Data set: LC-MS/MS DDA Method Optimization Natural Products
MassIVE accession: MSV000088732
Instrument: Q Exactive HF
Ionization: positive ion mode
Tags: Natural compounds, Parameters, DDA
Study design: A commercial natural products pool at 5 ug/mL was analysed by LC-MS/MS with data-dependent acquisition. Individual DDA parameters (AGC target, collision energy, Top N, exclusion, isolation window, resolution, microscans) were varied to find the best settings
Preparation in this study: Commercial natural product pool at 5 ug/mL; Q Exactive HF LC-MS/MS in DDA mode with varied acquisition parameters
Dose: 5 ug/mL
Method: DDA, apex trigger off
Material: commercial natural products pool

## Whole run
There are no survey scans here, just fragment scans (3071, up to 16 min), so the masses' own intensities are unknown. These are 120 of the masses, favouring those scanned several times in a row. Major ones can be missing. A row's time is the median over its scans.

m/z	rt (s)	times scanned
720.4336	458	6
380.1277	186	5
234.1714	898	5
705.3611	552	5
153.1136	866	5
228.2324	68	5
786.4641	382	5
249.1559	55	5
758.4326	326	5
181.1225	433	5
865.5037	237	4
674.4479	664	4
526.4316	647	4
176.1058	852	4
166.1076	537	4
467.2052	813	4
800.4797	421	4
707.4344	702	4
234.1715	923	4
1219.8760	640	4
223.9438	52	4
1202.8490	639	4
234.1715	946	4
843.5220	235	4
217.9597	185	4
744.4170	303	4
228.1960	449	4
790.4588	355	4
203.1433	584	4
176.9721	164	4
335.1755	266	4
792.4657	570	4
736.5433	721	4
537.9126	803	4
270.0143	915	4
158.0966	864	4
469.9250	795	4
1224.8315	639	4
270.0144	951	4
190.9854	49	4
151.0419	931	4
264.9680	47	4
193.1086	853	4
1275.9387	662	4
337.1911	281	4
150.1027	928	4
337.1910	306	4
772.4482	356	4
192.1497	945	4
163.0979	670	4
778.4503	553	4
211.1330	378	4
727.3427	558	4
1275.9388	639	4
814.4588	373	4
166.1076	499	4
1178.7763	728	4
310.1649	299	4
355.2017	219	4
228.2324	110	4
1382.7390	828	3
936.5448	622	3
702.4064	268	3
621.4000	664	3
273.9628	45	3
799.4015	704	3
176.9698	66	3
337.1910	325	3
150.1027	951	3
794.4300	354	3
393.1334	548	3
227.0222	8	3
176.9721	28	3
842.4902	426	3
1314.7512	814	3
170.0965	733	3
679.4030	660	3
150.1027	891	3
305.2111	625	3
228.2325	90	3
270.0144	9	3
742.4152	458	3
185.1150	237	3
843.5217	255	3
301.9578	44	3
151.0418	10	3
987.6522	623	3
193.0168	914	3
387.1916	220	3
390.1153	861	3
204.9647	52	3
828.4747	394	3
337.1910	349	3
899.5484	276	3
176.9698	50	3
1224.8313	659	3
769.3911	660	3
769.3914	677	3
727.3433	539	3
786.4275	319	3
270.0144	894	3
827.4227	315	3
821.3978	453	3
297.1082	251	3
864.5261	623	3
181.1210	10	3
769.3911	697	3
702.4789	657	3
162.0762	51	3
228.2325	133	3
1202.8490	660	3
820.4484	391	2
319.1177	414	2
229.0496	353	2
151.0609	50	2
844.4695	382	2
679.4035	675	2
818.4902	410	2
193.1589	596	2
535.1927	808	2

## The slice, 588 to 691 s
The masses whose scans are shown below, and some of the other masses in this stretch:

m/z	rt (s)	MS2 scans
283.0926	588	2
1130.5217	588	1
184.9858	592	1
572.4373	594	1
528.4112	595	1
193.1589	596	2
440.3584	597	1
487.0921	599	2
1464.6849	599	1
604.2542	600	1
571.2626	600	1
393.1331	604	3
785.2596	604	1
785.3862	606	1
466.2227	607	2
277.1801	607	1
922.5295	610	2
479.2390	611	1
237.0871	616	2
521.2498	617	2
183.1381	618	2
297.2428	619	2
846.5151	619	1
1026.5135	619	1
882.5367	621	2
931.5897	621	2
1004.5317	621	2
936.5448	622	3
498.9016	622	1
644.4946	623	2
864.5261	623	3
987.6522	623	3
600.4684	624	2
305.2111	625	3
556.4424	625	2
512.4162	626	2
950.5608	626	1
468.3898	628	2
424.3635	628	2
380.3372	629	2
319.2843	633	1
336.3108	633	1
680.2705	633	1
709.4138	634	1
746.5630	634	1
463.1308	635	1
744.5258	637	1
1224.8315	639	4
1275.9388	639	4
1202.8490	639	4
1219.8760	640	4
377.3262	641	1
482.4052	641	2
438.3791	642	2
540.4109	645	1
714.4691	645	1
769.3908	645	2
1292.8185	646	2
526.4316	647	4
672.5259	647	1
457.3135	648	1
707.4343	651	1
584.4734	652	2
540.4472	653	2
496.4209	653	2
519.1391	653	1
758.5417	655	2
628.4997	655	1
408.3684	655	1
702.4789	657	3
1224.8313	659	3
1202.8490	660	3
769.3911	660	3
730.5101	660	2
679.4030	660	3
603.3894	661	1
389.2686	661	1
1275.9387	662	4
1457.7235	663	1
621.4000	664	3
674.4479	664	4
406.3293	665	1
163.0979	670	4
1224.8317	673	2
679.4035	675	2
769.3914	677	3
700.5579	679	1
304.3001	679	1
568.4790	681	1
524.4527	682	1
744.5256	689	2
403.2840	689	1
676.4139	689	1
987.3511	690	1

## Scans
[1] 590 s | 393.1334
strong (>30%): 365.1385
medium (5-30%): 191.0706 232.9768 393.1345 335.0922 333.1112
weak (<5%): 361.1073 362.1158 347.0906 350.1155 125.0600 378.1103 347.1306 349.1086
The ion is C23H21O6+. (p = 1.00). Class: Isoflavonoids.
Peaks:
  m/z 191.0706 C11H11O3+
  m/z 335.0922 C20H15O5+
  m/z 361.1073 C22H17O5+
  m/z 365.1385 C22H21O5+
  m/z 393.1345 C23H21O6+ precursor

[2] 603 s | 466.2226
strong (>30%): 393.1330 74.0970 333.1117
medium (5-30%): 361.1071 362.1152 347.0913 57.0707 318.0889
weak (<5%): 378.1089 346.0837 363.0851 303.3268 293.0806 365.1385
Likely formula C27H31NO6 ([M+H]+, ion C27H32NO6+). (p = 0.89).
Peaks:
  m/z 57.0707 C4H9+
  m/z 74.0970 C4H12N+
  m/z 333.1117 C21H17O4+
  m/z 362.1152 C22H18O5+•
  m/z 393.1330 C23H21O6+

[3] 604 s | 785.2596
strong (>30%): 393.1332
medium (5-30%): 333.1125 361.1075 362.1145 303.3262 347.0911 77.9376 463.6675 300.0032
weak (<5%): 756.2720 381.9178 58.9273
Best ion formula, uncertain: C46H41O12+. Another ion of the same compound would help confirm this. (p = 0.54).
Peaks:
  m/z 333.1125 C21H17O4+
  m/z 347.0911 C21H15O5+
  m/z 361.1075 C22H17O5+
  m/z 362.1145 C22H18O5+•
  m/z 393.1332 C23H21O6+

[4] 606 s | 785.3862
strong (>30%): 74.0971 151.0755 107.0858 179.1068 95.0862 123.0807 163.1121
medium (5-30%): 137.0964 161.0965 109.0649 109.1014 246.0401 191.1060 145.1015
[M+H]+ of C41H56N2O13; a weak lead is COC1C=COC2(C)Oc3c(C)c(O)c4c(O)c(c(CN(C)CCO)c(O)c4c3C2=O)NC(=O)C(C)=CC=CC(C)C(O)C(C)C(O)C(C)C(OC(C)=O)C1C or something close to it. (p = 0.51).
Peaks:
  m/z 74.0971 C4H12N+
  m/z 95.0862 C7H11+
  m/z 107.0858 C8H11+
  m/z 109.0649 C7H9O+
  m/z 109.1014 C8H13+
  m/z 123.0807 C8H11O+
  m/z 137.0964 C9H13O+
  m/z 145.1015 C11H13+
  m/z 151.0755 C9H11O2+
  m/z 161.0965 C11H13O+
  m/z 163.1121 C11H15O+
  m/z 179.1068 C11H15O2+
  m/z 246.0401 C12H8NO5+

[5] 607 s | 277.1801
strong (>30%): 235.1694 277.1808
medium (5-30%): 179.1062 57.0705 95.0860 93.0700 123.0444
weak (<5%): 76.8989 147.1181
The ion is C17H25O3+. Possibly formed in the source. (p = 0.99).
Peaks:
  m/z 57.0705 C4H9+
  m/z 93.0700 C7H9+
  m/z 95.0860 C7H11+
  m/z 123.0444 C7H7O2+
  m/z 179.1062 C11H15O2+
  m/z 235.1694 C15H23O2+
  m/z 277.1808 C17H25O3+ precursor

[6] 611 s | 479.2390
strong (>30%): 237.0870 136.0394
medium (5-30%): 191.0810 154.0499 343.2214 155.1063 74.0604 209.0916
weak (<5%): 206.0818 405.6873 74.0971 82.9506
Likely formula C24H34N2O8 ([M+H]+, ion C24H35N2O8+). (p = 0.98).
Peaks:
  m/z 74.0604 C3H8NO+
  m/z 136.0394 C7H6NO2+
  m/z 154.0499 C7H8NO3+
  m/z 155.1063 C9H15O2+
  m/z 191.0810 C10H11N2O2+
  m/z 209.0916 C10H13N2O3+
  m/z 237.0870 C11H13N2O4+

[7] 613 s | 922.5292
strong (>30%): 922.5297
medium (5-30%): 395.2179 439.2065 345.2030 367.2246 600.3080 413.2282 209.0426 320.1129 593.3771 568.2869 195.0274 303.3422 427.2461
The ion is C50H77NNaO13+. (p = 0.98).
Peaks:
  m/z 195.0274 C7H8NaO5+
  m/z 209.0426 C8H10NaO5+
  m/z 320.1129 C16H18NO6+
  m/z 367.2246 C22H32NaO3+
  m/z 413.2282 C32H29+
  m/z 427.2461 C24H36NaO5+
  m/z 439.2065 C33H27O+
  m/z 568.2869 C27H45NaO11+•
  m/z 600.3080 C35H45NaO7+•
  m/z 922.5297 C50H77NNaO13+ precursor

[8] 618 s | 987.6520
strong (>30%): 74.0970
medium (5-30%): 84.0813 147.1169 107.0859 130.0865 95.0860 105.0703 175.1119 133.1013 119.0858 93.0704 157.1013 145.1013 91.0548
[M+NH4]+ of C55H87NO13; a weak lead is CCOC1CCC(CC(C)C2CC(=O)C(C)C=C(C)C(OCC)C(OC)C(=O)C(C)CC(C)C=CC=CC=C(C)C(OC)CC3CCC(C)C(O)(O3)C(=O)C(=O)N3CCCCC3C(=O)O2)CC1OC or something close to it. (p = 0.52).
Candidates for C55H87NO13 [M+NH4]+, with the chance of each:
  0.06 CCCCOC1CCC(CC(C)C2CC(=O)C(C)C=C(C)C(O)C(OC)C(=O)C(C)CC(C)C=CC=CC=C(C)C(OC)CC3CCC(C)C(O)(O3)C(=O)C(=O)N3CCCCC3C(=O)O2)CC1OC
  0.06 CCOC1CCC(CC(C)C2CC(=O)C(C)C=C(C)C(OCC)C(OC)C(=O)C(C)CC(C)C=CC=CC=C(C)C(OC)CC3CCC(C)C(O)(O3)C(=O)C(=O)N3CCCCC3C(=O)O2)CC1OC
  0.05 C=C1C(C)CC(C)C=CC=CC=C(C)C(OC)CC2CCC(C)C(O)(O2)C(=O)C(=O)N2CCCCC2C(=O)OC(C(C)CC2CCC(OCCOC)C(OC)C2)CC(=O)C(C)C=C(C)C(O)C1OC
  0.04 CCCOC1CCC(CC(C)C2CC(=O)C(C)C=C(C)C(OC)C(OC)C(=O)C(C)CC(C)C=CC=CC=C(C)C(OC)CC3CCC(C)C(O)(O3)C(=O)C(=O)N3CCCCC3C(=O)O2)CC1OC
  0.79 something else
Peaks:
  m/z 74.0970 C4H12N+
  m/z 84.0813 C5H10N+
  m/z 91.0548 C7H7+
  m/z 93.0704 C7H9+
  m/z 95.0860 C7H11+
  m/z 105.0703 C8H9+
  m/z 107.0859 C8H11+
  m/z 119.0858 C9H11+
  m/z 130.0865 C6H12NO2+
  m/z 133.1013 C10H13+
  m/z 145.1013 C11H13+
  m/z 147.1169 C11H15+
  m/z 157.1013 C12H13+
  m/z 175.1119 C12H15O+

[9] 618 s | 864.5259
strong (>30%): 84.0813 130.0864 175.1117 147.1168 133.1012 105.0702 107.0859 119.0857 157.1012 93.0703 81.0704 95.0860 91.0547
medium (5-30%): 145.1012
Best ion formula, uncertain: C50H74NO11+. (p = 0.69).
Candidates for C50H77NO13 [M+H-2H2O]+, with the chance of each:
  0.17 COC1CC(CC(C)C2CC(=O)C(C)C=C(C)C(O)C(OC)C(=O)C(C)CC(C)C=CC=CC=C(C)C(O)CC3CCC(C)C(O)(O3)C(=O)C(=O)N3CCCCC3C(=O)O2)CCC1O
  0.03 41-O-demethylrapamycin, COC1CC2CCC(C)C(O)(O2)C(=O)C(=O)N2CCCCC2C(=O)OC(C(C)CC2CCC(O)C(O)C2)CC(=O)C(C)C=C(C)C(O)C(OC)C(=O)C(C)CC(C)C=CC=CC=C1C
  0.80 something else
Peaks:
  m/z 81.0704 C6H9+
  m/z 84.0813 C5H10N+
  m/z 91.0547 C7H7+
  m/z 93.0703 C7H9+
  m/z 95.0860 C7H11+
  m/z 105.0702 C8H9+
  m/z 107.0859 C8H11+
  m/z 119.0857 C9H11+
  m/z 130.0864 C6H12NO2+
  m/z 133.1012 C10H13+
  m/z 145.1012 C11H13+
  m/z 147.1168 C11H15+
  m/z 157.1012 C12H13+
  m/z 175.1117 C12H15O+

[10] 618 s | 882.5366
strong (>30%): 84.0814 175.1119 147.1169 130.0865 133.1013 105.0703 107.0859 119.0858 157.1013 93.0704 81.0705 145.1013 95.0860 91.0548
Best ion formula, uncertain: C50H76NO12+. (p = 0.81).
Candidates, with the chance of each:
  0.18 COC1CC(CC(C)C2CC(=O)C(C)=CC(C)C(O)C(OC)C(=O)C(C)CC(C)C=CC=CC=C(C)C(O)CC3CCC(C)C(O)(O3)C(=O)C(=O)N3CCCCC3C(=O)O2)CCC1O as [M+H-H2O]+
  0.05 COC1CC(CC(C)C2CC(=O)C(C)C=C(C)C(O)C(OC)C(=O)C(C)CC(C)C=CC=CC=C(C)C=CC3CCC(C)C(O)(O3)C(=O)C(=O)N3CCCCC3C(=O)O2)CCC1O as [M+H]+
  0.03 41-O-demethylrapamycin, COC1CC2CCC(C)C(O)(O2)C(=O)C(=O)N2CCCCC2C(=O)OC(C(C)CC2CCC(O)C(O)C2)CC(=O)C(C)C=C(C)C(O)C(OC)C(=O)C(C)CC(C)C=CC=CC=C1C as [M+H-H2O]+
  0.74 something else
Peaks:
  m/z 81.0705 C6H9+
  m/z 84.0814 C5H10N+
  m/z 91.0548 C7H7+
  m/z 93.0704 C7H9+
  m/z 95.0860 C7H11+
  m/z 105.0703 C8H9+
  m/z 107.0859 C8H11+
  m/z 119.0858 C9H11+
  m/z 130.0865 C6H12NO2+
  m/z 133.1013 C10H13+
  m/z 145.1013 C11H13+
  m/z 147.1169 C11H15+
  m/z 157.1013 C12H13+
  m/z 175.1119 C12H15O+

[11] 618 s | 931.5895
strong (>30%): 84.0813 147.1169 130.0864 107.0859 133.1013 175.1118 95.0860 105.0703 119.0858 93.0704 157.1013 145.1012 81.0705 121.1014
[M+NH4]+ of C51H79NO13, probably Rapamycin, COC1CC2CCC(C)C(O)(O2)C(=O)C(=O)N2CCCCC2C(=O)OC(C(C)CC2CCC(O)C(OC)C2)CC(=O)C(C)C=C(C)C(O)C(OC)C(=O)C(C)CC(C)C=CC=CC=C1C. (p = 0.78).
Candidates for C51H79NO13 [M+NH4]+, with the chance of each:
  0.78 Rapamycin, COC1CC2CCC(C)C(O)(O2)C(=O)C(=O)N2CCCCC2C(=O)OC(C(C)CC2CCC(O)C(OC)C2)CC(=O)C(C)C=C(C)C(O)C(OC)C(=O)C(C)CC(C)C=CC=CC=C1C
  0.04 Seco Rapamycin, COC(CC1CCC(C)C(O)(C(=O)C(=O)N2CCCCC2C(=O)O)O1)C(C)=CC=CC=CC(C)CC(C)C(=O)C(OC)C(O)C(C)=CC(C)C(=O)C=CC(C)CC1CCC(O)C(OC)C1
  0.18 something else
Peaks:
  m/z 81.0705 C6H9+
  m/z 84.0813 C5H10N+ tetrahydropyridinium (piperidine type)
  m/z 93.0704 C7H9+
  m/z 95.0860 C7H11+
  m/z 105.0703 C8H9+
  m/z 107.0859 C8H11+
  m/z 119.0858 C9H11+
  m/z 121.1014 C9H13+
  m/z 130.0864 C6H12NO2+
  m/z 133.1013 C10H13+
  m/z 145.1012 C11H13+
  m/z 147.1169 C11H15+
  m/z 157.1013 C12H13+
  m/z 175.1118 C12H15O+

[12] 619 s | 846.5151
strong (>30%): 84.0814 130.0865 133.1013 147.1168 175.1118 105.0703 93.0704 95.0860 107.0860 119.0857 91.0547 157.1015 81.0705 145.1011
Fragments with one fitting formula: 157.1015 C12H13+, 147.1168 C11H15+, 145.1011 C11H13+, 133.1013 C10H13+, 130.0865 C6H12NO2+, 119.0857 C9H11+, 107.0860 C8H11+, 105.0703 C8H9+, 95.0860 C7H11+, 93.0704 C7H9+, 91.0547 C7H7+, 84.0814 C5H10N+, 81.0705 C6H9+. Often a marker: 91.0547 (benzyl or tropylium), 84.0814 (lysine or pipecolate immonium); isomers are possible. No formula scored well. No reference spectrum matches.

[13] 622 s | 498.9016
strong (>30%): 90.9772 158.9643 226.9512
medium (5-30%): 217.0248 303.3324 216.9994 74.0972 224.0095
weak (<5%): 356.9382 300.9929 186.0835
Likely salt cluster ion. (p = 0.96)

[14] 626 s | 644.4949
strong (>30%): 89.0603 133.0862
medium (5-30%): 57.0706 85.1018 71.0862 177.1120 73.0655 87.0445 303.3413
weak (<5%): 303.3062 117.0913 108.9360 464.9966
[M+NH4]+ of C32H66O11; a weak lead is CCCCCCCCCCCCOCCOCCOCCOCCOCCOCCOCCOCCOCCOCCO or something close to it. (p = 0.53). Class: Organooxygen compounds.
Peaks:
  m/z 57.0706 C4H9+
  m/z 71.0862 C5H11+
  m/z 73.0655 C4H9O+
  m/z 85.1018 C6H13+
  m/z 87.0445 C4H7O2+
  m/z 89.0603 C4H9O2+
  m/z 117.0913 C6H13O2+
  m/z 133.0862 C6H13O3+
  m/z 177.1120 C8H17O4+

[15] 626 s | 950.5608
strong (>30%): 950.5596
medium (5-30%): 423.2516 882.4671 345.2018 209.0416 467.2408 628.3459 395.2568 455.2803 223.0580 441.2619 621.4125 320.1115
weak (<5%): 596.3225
Likely formula C52H81NO13 ([M+Na]+, ion C52H81NNaO13+). (p = 0.97).
Candidates for C52H81NO13 [M+Na]+, with the chance of each:
  0.05 COC1CC2CCC(C)C(O)(O2)C(=O)C(=O)N2CCCCC2C(=O)OC(C(C)CC2CCC(O)C(OC)C2)CC(=O)C(C)C=C(C)C(OC)C(OC)C(=O)C(C)CC(C)C=CC=CC=C1C
  0.04 COC1CC2CCC(C)C(O)(O2)C(=O)C(=O)N2CCCCC2C(=O)OC(C(C)CC2CCC(O)C(OC)C2)CC(=O)C(C)=CC(C)C(O)C(OC)C(=O)C(C)CCC(C)C=CC=CC=C1C
  0.03 Homorapamycin B, CCC1C=CC=CC=C(C)C(OC)CC2CCC(C)C(O)(O2)C(=O)C(=O)N2CCCCC2C(=O)OC(C(C)CC2CCC(O)C(OC)C2)CC(=O)C(C)C=C(C)C(O)C(OC)C(=O)C(C)C1
  0.88 something else
Peaks:
  m/z 209.0416 C8H10NaO5+
  m/z 223.0580 C9H12NaO5+
  m/z 320.1115 C14H19NNaO6+
  m/z 395.2568 C24H36NaO3+
  m/z 423.2516 C25H36NaO4+
  m/z 441.2619 C25H38NaO5+
  m/z 455.2803 C28H39O5+
  m/z 467.2408 C26H36NaO6+
  m/z 596.3225 C34H46NO8+
  m/z 621.4125 C37H58NaO6+
  m/z 628.3459 C33H51NNaO9+
  m/z 950.5596 C52H81NNaO13+ precursor

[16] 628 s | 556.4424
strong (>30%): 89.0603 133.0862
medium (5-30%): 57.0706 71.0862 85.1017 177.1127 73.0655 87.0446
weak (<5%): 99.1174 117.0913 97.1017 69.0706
[M+NH4]+ of C28H58O9; probably Octaethylene glycol monododecyl ether, CCCCCCCCCCCCOCCOCCOCCOCCOCCOCCOCCOCCO or a near isomer. (p = 0.74).
Peaks:
  m/z 57.0706 C4H9+
  m/z 71.0862 C5H11+
  m/z 73.0655 C4H9O+
  m/z 85.1017 C6H13+
  m/z 87.0446 C4H7O2+
  m/z 89.0603 C4H9O2+
  m/z 133.0862 C6H13O3+
  m/z 177.1127 C8H17O4+

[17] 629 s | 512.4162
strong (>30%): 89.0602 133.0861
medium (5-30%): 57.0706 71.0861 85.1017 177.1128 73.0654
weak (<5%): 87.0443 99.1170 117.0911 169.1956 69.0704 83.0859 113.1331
[M+NH4]+ of C26H54O8; a weak lead is Dodecylheptaglycol, CCCCCCCCCCCCOCCOCCOCCOCCOCCOCCOCCO or something close to it. (p = 0.53).
Peaks:
  m/z 57.0706 C4H9+
  m/z 71.0861 C5H11+
  m/z 73.0654 C4H9O+
  m/z 85.1017 C6H13+
  m/z 89.0602 C4H9O2+
  m/z 133.0861 C6H13O3+
  m/z 177.1128 C8H17O4+

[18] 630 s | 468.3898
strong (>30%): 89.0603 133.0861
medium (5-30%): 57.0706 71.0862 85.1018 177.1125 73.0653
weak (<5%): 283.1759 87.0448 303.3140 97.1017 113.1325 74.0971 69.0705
[M+NH4]+ of C24H50O7; a weak lead is Hexaethylene glycol monododecyl ether, CCCCCCCCCCCCOCCOCCOCCOCCOCCOCCO or something close to it. (p = 0.56).
Peaks:
  m/z 57.0706 C4H9+
  m/z 71.0862 C5H11+
  m/z 73.0653 C4H9O+
  m/z 85.1018 C6H13+
  m/z 87.0448 C4H7O2+
  m/z 283.1759 C12H27O7+

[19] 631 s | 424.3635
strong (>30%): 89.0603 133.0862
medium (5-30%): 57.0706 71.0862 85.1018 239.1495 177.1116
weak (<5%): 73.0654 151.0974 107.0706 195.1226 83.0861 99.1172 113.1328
[M+NH4]+ of C22H46O6; a weak lead is Laureth-5, CCCCCCCCCCCCOCCOCCOCCOCCOCCO or something close to it. (p = 0.69).
Peaks:
  m/z 57.0706 C4H9+
  m/z 71.0862 C5H11+
  m/z 85.1018 C6H13+
  m/z 239.1495 C10H23O6+

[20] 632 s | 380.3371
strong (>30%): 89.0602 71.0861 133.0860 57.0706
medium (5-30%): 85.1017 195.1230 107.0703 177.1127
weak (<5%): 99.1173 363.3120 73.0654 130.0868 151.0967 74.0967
[M+NH4]+ of C20H42O5; probably 3,6,9,12-Tetraoxatetracosan-1-ol, CCCCCCCCCCCCOCCOCCOCCOCCO or a near isomer. (p = 0.81). Class: Organooxygen compounds.
Peaks:
  m/z 57.0706 C4H9+
  m/z 71.0861 C5H11+
  m/z 85.1017 C6H13+
  m/z 99.1173 C7H15+
  m/z 107.0703 C4H11O3+
  m/z 195.1230 C8H19O5+

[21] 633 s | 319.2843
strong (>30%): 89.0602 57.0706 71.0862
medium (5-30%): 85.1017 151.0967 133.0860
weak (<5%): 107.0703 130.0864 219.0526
Neutral formula C18H38O4 ([M+H]+); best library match Triethylene Glycol Monododecyl Ether, SMILES CCCCCCCCCCCCOCCOCCOCCO. Chain isomers are possible.
Peaks:
  m/z 57.0706 C4H9+
  m/z 71.0862 C5H11+
  m/z 85.1017 C6H13+
  m/z 107.0703 C4H11O3+
  m/z 151.0967 C6H15O4+

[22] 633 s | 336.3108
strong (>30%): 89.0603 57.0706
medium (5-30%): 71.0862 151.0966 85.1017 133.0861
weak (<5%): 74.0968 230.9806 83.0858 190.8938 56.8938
Elutes with scan 21, and together they fit one molecule, C18H38O4, as [M+H]+ there and [M+NH4]+ here. [M+NH4]+ of C18H38O4; probably Triethylene Glycol Monododecyl Ether, CCCCCCCCCCCCOCCOCCOCCO or a near isomer. (p = 0.77).
Peaks:
  m/z 57.0706 C4H9+
  m/z 71.0862 C5H11+
  m/z 85.1017 C6H13+
  m/z 151.0966 C6H15O4+

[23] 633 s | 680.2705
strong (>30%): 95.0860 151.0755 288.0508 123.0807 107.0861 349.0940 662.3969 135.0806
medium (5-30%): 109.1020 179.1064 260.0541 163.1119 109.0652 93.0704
The ion is C36H42NO12+. (p = 0.92).
Peaks:
  m/z 93.0704 C7H9+
  m/z 95.0860 C7H11+
  m/z 107.0861 C8H11+
  m/z 109.0652 C7H9O+
  m/z 109.1020 C8H13+
  m/z 123.0807 C8H11O+
  m/z 135.0806 C9H11O+
  m/z 151.0755 C9H11O2+
  m/z 163.1119 C11H15O+
  m/z 179.1064 C11H15O2+
  m/z 260.0541 C10H12O8+•
  m/z 288.0508 C14H10NO6+

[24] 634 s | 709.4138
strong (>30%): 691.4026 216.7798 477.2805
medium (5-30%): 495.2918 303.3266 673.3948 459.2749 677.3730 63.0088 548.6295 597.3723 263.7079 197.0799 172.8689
Best ion formula, uncertain: C36H62NaO12+. This scan alone may not settle the call.

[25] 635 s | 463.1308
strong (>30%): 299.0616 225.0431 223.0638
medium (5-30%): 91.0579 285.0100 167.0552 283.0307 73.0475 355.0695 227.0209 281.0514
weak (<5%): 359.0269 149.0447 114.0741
Likely siloxane background ion. (p = 0.92)

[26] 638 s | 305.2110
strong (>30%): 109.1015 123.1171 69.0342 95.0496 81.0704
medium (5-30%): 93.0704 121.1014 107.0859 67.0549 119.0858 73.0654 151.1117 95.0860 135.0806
The ion is C19H29O3+. (p = 1.00).
Peaks:
  m/z 67.0549 C5H7+
  m/z 69.0342 C4H5O+
  m/z 73.0654 C4H9O+
  m/z 81.0704 C6H9+
  m/z 93.0704 C7H9+
  m/z 95.0496 C6H7O+
  m/z 95.0860 C7H11+
  m/z 107.0859 C8H11+
  m/z 109.1015 C8H13+
  m/z 119.0858 C9H11+
  m/z 121.1014 C9H13+
  m/z 123.1171 C9H15+
  m/z 135.0806 C9H11O+
  m/z 151.1117 C10H15O+

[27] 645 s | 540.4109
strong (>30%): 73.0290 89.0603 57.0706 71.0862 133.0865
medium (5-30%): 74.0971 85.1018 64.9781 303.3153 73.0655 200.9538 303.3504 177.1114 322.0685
The ion is C27H58NO9+. (p = 0.99).
Peaks:
  m/z 57.0706 C4H9+
  m/z 71.0862 C5H11+
  m/z 73.0290 C3H5O2+
  m/z 73.0655 C4H9O+
  m/z 85.1018 C6H13+
  m/z 89.0603 C4H9O2+
  m/z 133.0865 C6H13O3+

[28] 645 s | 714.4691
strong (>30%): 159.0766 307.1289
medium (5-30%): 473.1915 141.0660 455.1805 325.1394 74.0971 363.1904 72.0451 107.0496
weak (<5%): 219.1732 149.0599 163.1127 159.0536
[M+NH4]+ of C40H60N2O8, probably Antioxidant 697, CC(C)(C)c1cc(CCC(=O)OCCNC(=O)C(=O)NCCOC(=O)CCc2cc(C(C)(C)C)c(O)c(C(C)(C)C)c2)cc(C(C)(C)C)c1O. (p = 0.84). Class: Carboxylic acids and derivatives.
Candidates for C40H60N2O8 [M+NH4]+, with the chance of each:
  0.84 Antioxidant 697, CC(C)(C)c1cc(CCC(=O)OCCNC(=O)C(=O)NCCOC(=O)CCc2cc(C(C)(C)C)c(O)c(C(C)(C)C)c2)cc(C(C)(C)C)c1O
  0.16 something else
Peaks:
  m/z 72.0451 C3H6NO+
  m/z 74.0971 C4H12N+
  m/z 107.0496 C7H7O+ hydroxybenzyl
  m/z 141.0660 C6H9N2O2+
  m/z 159.0766 C6H11N2O3+
  m/z 307.1289 C15H19N2O5+
  m/z 325.1394 C15H21N2O6+
  m/z 473.1915 C24H29N2O8+

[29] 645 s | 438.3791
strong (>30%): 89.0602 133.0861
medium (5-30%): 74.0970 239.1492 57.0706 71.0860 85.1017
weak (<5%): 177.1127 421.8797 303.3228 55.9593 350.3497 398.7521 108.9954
The ion is C23H52NO6+. (p = 0.97). Class: Organooxygen compounds.
Peaks:
  m/z 57.0706 C4H9+
  m/z 71.0860 C5H11+
  m/z 85.1017 C6H13+
  m/z 239.1492 C10H23O6+

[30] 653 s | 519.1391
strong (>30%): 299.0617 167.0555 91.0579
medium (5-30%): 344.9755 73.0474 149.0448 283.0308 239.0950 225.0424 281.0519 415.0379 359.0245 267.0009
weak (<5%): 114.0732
Likely siloxane background ion. (p = 0.95)

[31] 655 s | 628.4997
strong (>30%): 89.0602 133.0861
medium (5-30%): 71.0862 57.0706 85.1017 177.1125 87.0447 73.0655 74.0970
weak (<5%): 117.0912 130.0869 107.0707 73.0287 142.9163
Likely formula C32H66O10 ([M+NH4]+, ion C32H70NO10+). (p = 0.96). Class: Organooxygen compounds.
Candidates for C32H66O10 [M+NH4]+, with the chance of each:
  0.50 CCCCCCCCCCCCCCOCCOCCOCCOCCOCCOCCOCCOCCOCCO
  0.50 something else
Peaks:
  m/z 57.0706 C4H9+
  m/z 71.0862 C5H11+
  m/z 73.0655 C4H9O+
  m/z 85.1017 C6H13+
  m/z 87.0447 C4H7O2+
  m/z 89.0602 C4H9O2+
  m/z 117.0912 C6H13O2+
  m/z 133.0861 C6H13O3+
  m/z 177.1125 C8H17O4+

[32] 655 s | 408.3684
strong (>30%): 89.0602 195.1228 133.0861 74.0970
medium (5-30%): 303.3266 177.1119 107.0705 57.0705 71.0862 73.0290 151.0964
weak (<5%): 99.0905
The ion is C22H50NO5+. (p = 0.99). Class: Organooxygen compounds.
Peaks:
  m/z 57.0705 C4H9+
  m/z 71.0862 C5H11+
  m/z 73.0290 C3H5O2+
  m/z 107.0705 C4H11O3+
  m/z 151.0964 C6H15O4+
  m/z 195.1228 C8H19O5+

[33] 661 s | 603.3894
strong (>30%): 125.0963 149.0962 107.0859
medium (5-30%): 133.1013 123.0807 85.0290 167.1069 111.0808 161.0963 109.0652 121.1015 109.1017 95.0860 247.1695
Best ion formula, uncertain: C35H55O8+. (p = 0.78).
Peaks:
  m/z 85.0290 C4H5O2+
  m/z 95.0860 C7H11+
  m/z 107.0859 C8H11+
  m/z 109.0652 C7H9O+
  m/z 109.1017 C8H13+
  m/z 111.0808 C7H11O+
  m/z 121.1015 C9H13+
  m/z 123.0807 C8H11O+
  m/z 125.0963 C8H13O+
  m/z 133.1013 C10H13+
  m/z 149.0962 C10H13O+
  m/z 161.0963 C11H13O+
  m/z 167.1069 C10H15O2+
  m/z 247.1695 C16H23O2+

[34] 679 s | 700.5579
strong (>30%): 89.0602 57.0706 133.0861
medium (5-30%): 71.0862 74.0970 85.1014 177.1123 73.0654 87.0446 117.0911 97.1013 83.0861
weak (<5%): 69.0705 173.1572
The ion is C36H78NO11+. (p = 0.99).
Peaks:
  m/z 57.0706 C4H9+
  m/z 71.0862 C5H11+
  m/z 73.0654 C4H9O+
  m/z 83.0861 C6H11+
  m/z 85.1014 C6H13+
  m/z 87.0446 C4H7O2+
  m/z 89.0602 C4H9O2+
  m/z 97.1013 C7H13+
  m/z 117.0911 C6H13O2+
  m/z 133.0861 C6H13O3+
  m/z 177.1123 C8H17O4+

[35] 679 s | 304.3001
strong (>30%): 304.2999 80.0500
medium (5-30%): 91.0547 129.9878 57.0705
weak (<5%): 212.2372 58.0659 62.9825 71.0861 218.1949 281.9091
[M]+ of C21H38N: Cetylpyridinium, CCCCCCCCCCCCCCCC[n+]1ccccc1, or an isomer much like it. (p = 0.92).
Peaks:
  m/z 57.0705 C4H9+
  m/z 58.0659 C3H8N+
  m/z 71.0861 C5H11+
  m/z 80.0500 C5H6N+
  m/z 91.0547 C7H7+
  m/z 212.2372 C14H30N+
  m/z 304.2999 C21H38N+ precursor

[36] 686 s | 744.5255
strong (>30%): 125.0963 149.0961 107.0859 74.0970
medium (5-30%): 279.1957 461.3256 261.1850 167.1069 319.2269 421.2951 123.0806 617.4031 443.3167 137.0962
The ion is C40H74NO11+. (p = 0.99).
Peaks:
  m/z 107.0859 C8H11+
  m/z 123.0806 C8H11O+
  m/z 125.0963 C8H13O+
  m/z 137.0962 C9H13O+
  m/z 149.0961 C10H13O+
  m/z 167.1069 C10H15O2+
  m/z 261.1850 C17H25O2+
  m/z 279.1957 C17H27O3+
  m/z 319.2269 C20H31O3+
  m/z 421.2951 C25H41O5+

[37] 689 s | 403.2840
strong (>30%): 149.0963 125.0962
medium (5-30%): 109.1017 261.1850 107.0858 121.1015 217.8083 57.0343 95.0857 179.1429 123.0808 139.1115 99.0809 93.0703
The ion is C25H39O4+. (p = 0.94).
Peaks:
  m/z 57.0343 C3H5O+
  m/z 93.0703 C7H9+
  m/z 95.0857 C7H11+
  m/z 99.0809 C6H11O+
  m/z 107.0858 C8H11+
  m/z 109.1017 C8H13+
  m/z 121.1015 C9H13+
  m/z 123.0808 C8H11O+
  m/z 125.0962 C8H13O+
  m/z 139.1115 C9H15O+
  m/z 149.0963 C10H13O+
  m/z 179.1429 C12H19O+
  m/z 261.1850 C17H25O2+

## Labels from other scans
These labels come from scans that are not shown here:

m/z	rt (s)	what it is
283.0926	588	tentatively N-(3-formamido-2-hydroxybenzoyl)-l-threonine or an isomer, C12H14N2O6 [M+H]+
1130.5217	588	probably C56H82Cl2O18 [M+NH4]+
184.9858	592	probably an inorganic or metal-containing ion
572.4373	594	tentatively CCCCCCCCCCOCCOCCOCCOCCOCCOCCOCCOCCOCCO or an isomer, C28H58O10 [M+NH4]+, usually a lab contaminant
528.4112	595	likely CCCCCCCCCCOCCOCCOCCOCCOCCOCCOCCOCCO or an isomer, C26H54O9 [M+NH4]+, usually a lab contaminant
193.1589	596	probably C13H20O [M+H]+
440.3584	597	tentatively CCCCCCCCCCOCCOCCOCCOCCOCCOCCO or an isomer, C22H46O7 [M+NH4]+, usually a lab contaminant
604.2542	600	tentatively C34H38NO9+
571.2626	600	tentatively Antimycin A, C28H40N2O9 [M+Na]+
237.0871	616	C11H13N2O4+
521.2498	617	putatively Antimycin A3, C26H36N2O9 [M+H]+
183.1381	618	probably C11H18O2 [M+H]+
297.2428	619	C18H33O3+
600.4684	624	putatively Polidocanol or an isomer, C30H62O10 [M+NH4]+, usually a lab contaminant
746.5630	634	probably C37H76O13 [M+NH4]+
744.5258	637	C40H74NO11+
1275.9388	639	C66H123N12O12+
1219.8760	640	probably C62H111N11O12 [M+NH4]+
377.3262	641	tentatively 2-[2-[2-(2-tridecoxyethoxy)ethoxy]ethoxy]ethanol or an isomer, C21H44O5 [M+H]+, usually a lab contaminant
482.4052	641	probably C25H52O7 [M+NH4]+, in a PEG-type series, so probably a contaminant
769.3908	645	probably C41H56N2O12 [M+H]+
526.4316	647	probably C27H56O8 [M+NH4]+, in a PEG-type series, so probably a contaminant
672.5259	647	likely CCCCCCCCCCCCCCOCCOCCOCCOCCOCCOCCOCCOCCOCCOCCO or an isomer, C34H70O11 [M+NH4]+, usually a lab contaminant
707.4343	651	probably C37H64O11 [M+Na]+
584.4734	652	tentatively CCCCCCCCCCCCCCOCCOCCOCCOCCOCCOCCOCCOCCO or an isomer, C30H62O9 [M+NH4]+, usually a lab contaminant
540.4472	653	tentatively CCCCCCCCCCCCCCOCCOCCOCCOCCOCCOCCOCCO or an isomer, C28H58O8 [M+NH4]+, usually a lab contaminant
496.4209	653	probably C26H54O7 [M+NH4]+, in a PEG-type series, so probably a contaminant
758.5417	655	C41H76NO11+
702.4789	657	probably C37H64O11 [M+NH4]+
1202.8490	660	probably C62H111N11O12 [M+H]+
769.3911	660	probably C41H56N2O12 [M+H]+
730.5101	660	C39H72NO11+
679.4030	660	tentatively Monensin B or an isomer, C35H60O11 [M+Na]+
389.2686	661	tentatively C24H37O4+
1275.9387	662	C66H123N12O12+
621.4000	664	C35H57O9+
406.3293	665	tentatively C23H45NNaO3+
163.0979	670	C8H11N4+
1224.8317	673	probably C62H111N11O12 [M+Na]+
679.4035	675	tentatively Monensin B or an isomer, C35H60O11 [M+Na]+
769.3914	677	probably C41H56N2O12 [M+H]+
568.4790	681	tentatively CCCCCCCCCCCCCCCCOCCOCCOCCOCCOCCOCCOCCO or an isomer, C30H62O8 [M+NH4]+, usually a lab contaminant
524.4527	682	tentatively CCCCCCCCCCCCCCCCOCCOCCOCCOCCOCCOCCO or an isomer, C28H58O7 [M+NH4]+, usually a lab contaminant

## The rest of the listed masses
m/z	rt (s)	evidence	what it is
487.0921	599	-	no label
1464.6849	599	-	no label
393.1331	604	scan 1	C23H21O6+
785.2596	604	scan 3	tentatively C46H41O12+
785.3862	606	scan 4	tentatively COC1C=COC2(C)Oc3c(C)c(O)c4c(O)c(c(CN(C)CCO)c(O)c4c3C2=O)NC(=O)C(C)=CC=CC(C)C(O)C(C)C(O)C(C)C(OC(C)=O)C1C or an isomer, C41H56N2O13 [M+H]+
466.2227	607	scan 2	probably C27H31NO6 [M+H]+
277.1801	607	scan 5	C17H25O3+
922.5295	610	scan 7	C50H77NNaO13+
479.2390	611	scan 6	probably C24H34N2O8 [M+H]+
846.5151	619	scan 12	no label
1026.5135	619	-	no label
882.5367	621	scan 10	tentatively C50H76NO12+
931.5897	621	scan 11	likely Rapamycin, C51H79NO13 [M+NH4]+
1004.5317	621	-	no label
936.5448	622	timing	probably [M+Na]+ of the molecule that gives 931.5897 (likely Rapamycin)
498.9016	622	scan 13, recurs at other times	probably a salt cluster ion (perhaps background, or a peak's tail)
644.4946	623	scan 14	tentatively CCCCCCCCCCCCOCCOCCOCCOCCOCCOCCOCCOCCOCCOCCO or an isomer, C32H66O11 [M+NH4]+, usually a lab contaminant
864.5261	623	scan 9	tentatively C50H74NO11+
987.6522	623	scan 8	tentatively CCOC1CCC(CC(C)C2CC(=O)C(C)C=C(C)C(OCC)C(OC)C(=O)C(C)CC(C)C=CC=CC=C(C)C(OC)CC3CCC(C)C(O)(O3)C(=O)C(=O)N3CCCCC3C(=O)O2)CC1OC or an isomer, C55H87NO13 [M+NH4]+
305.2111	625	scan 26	C19H29O3+
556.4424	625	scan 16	likely Octaethylene glycol monododecyl ether or an isomer, C28H58O9 [M+NH4]+, usually a lab contaminant
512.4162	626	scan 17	tentatively Dodecylheptaglycol or an isomer, C26H54O8 [M+NH4]+, usually a lab contaminant
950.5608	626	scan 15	probably C52H81NO13 [M+Na]+
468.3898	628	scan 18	tentatively Hexaethylene glycol monododecyl ether or an isomer, C24H50O7 [M+NH4]+, usually a lab contaminant
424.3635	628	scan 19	tentatively Laureth-5 or an isomer, C22H46O6 [M+NH4]+, usually a lab contaminant
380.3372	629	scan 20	likely 3,6,9,12-Tetraoxatetracosan-1-ol or an isomer, C20H42O5 [M+NH4]+, usually a lab contaminant
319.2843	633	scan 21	putatively Triethylene Glycol Monododecyl Ether or an isomer, C18H38O4 [M+H]+, usually a lab contaminant
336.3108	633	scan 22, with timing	probably [M+NH4]+ of the molecule that gives 319.2843 (putatively Triethylene Glycol Monododecyl Ether or an isomer), usually a lab contaminant
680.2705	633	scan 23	C36H42NO12+
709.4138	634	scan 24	tentatively C36H62NaO12+
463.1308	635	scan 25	probably a siloxane background ion
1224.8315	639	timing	probably [M+Na]+ of the molecule that gives 1219.8760 (C62H111N11O12)
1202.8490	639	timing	probably [M+H]+ of the molecule that gives 1219.8760 (C62H111N11O12)
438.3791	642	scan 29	C23H52NO6+, in a PEG-type series, so probably a contaminant
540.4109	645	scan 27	C27H58NO9+
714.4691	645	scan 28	likely Antioxidant 697, C40H60N2O8 [M+NH4]+, usually a lab contaminant
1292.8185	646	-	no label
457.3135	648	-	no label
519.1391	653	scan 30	probably a siloxane background ion
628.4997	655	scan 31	probably C32H66O10 [M+NH4]+, in a PEG-type series, so probably a contaminant
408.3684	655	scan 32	C22H50NO5+, in a PEG-type series, so probably a contaminant
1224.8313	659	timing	probably [M+Na]+ of the molecule that gives 1202.8490 (C62H111N11O12)
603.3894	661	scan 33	tentatively C35H55O8+
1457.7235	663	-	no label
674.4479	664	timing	probably [M+NH4]+ of the molecule that gives 679.4030 (tentatively Monensin B or an isomer)
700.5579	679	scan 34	C36H78NO11+, in a PEG-type series, so probably a contaminant
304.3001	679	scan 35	Cetylpyridinium or an isomer, C21H38N [M]+, usually a lab contaminant
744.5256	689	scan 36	C40H74NO11+
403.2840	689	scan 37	C25H39O4+
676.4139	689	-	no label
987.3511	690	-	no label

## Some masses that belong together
- At 621 s, 2 masses probably come from one molecule, likely Rapamycin (C51H79NO13): 931.5897 [M+NH4]+ and 936.5448 [M+Na]+.
- At 633 s, 2 masses probably come from one molecule, putatively Triethylene Glycol Monododecyl Ether or an isomer (C18H38O4), usually a lab contaminant: 319.2843 [M+H]+ and 336.3108 [M+NH4]+.
- At 640 s, 3 masses probably come from one molecule, C62H111N11O12: 1219.8760 [M+NH4]+, 1202.8490 [M+H]+ and 1224.8315 [M+Na]+.
- At 660 s, 2 masses probably come from one molecule, C62H111N11O12: 1202.8490 [M+H]+ and 1224.8313 [M+Na]+.
- At 660 s, 2 masses probably come from one molecule, tentatively Monensin B or an isomer (C35H60O11): 679.4030 [M+Na]+ and 674.4479 [M+NH4]+.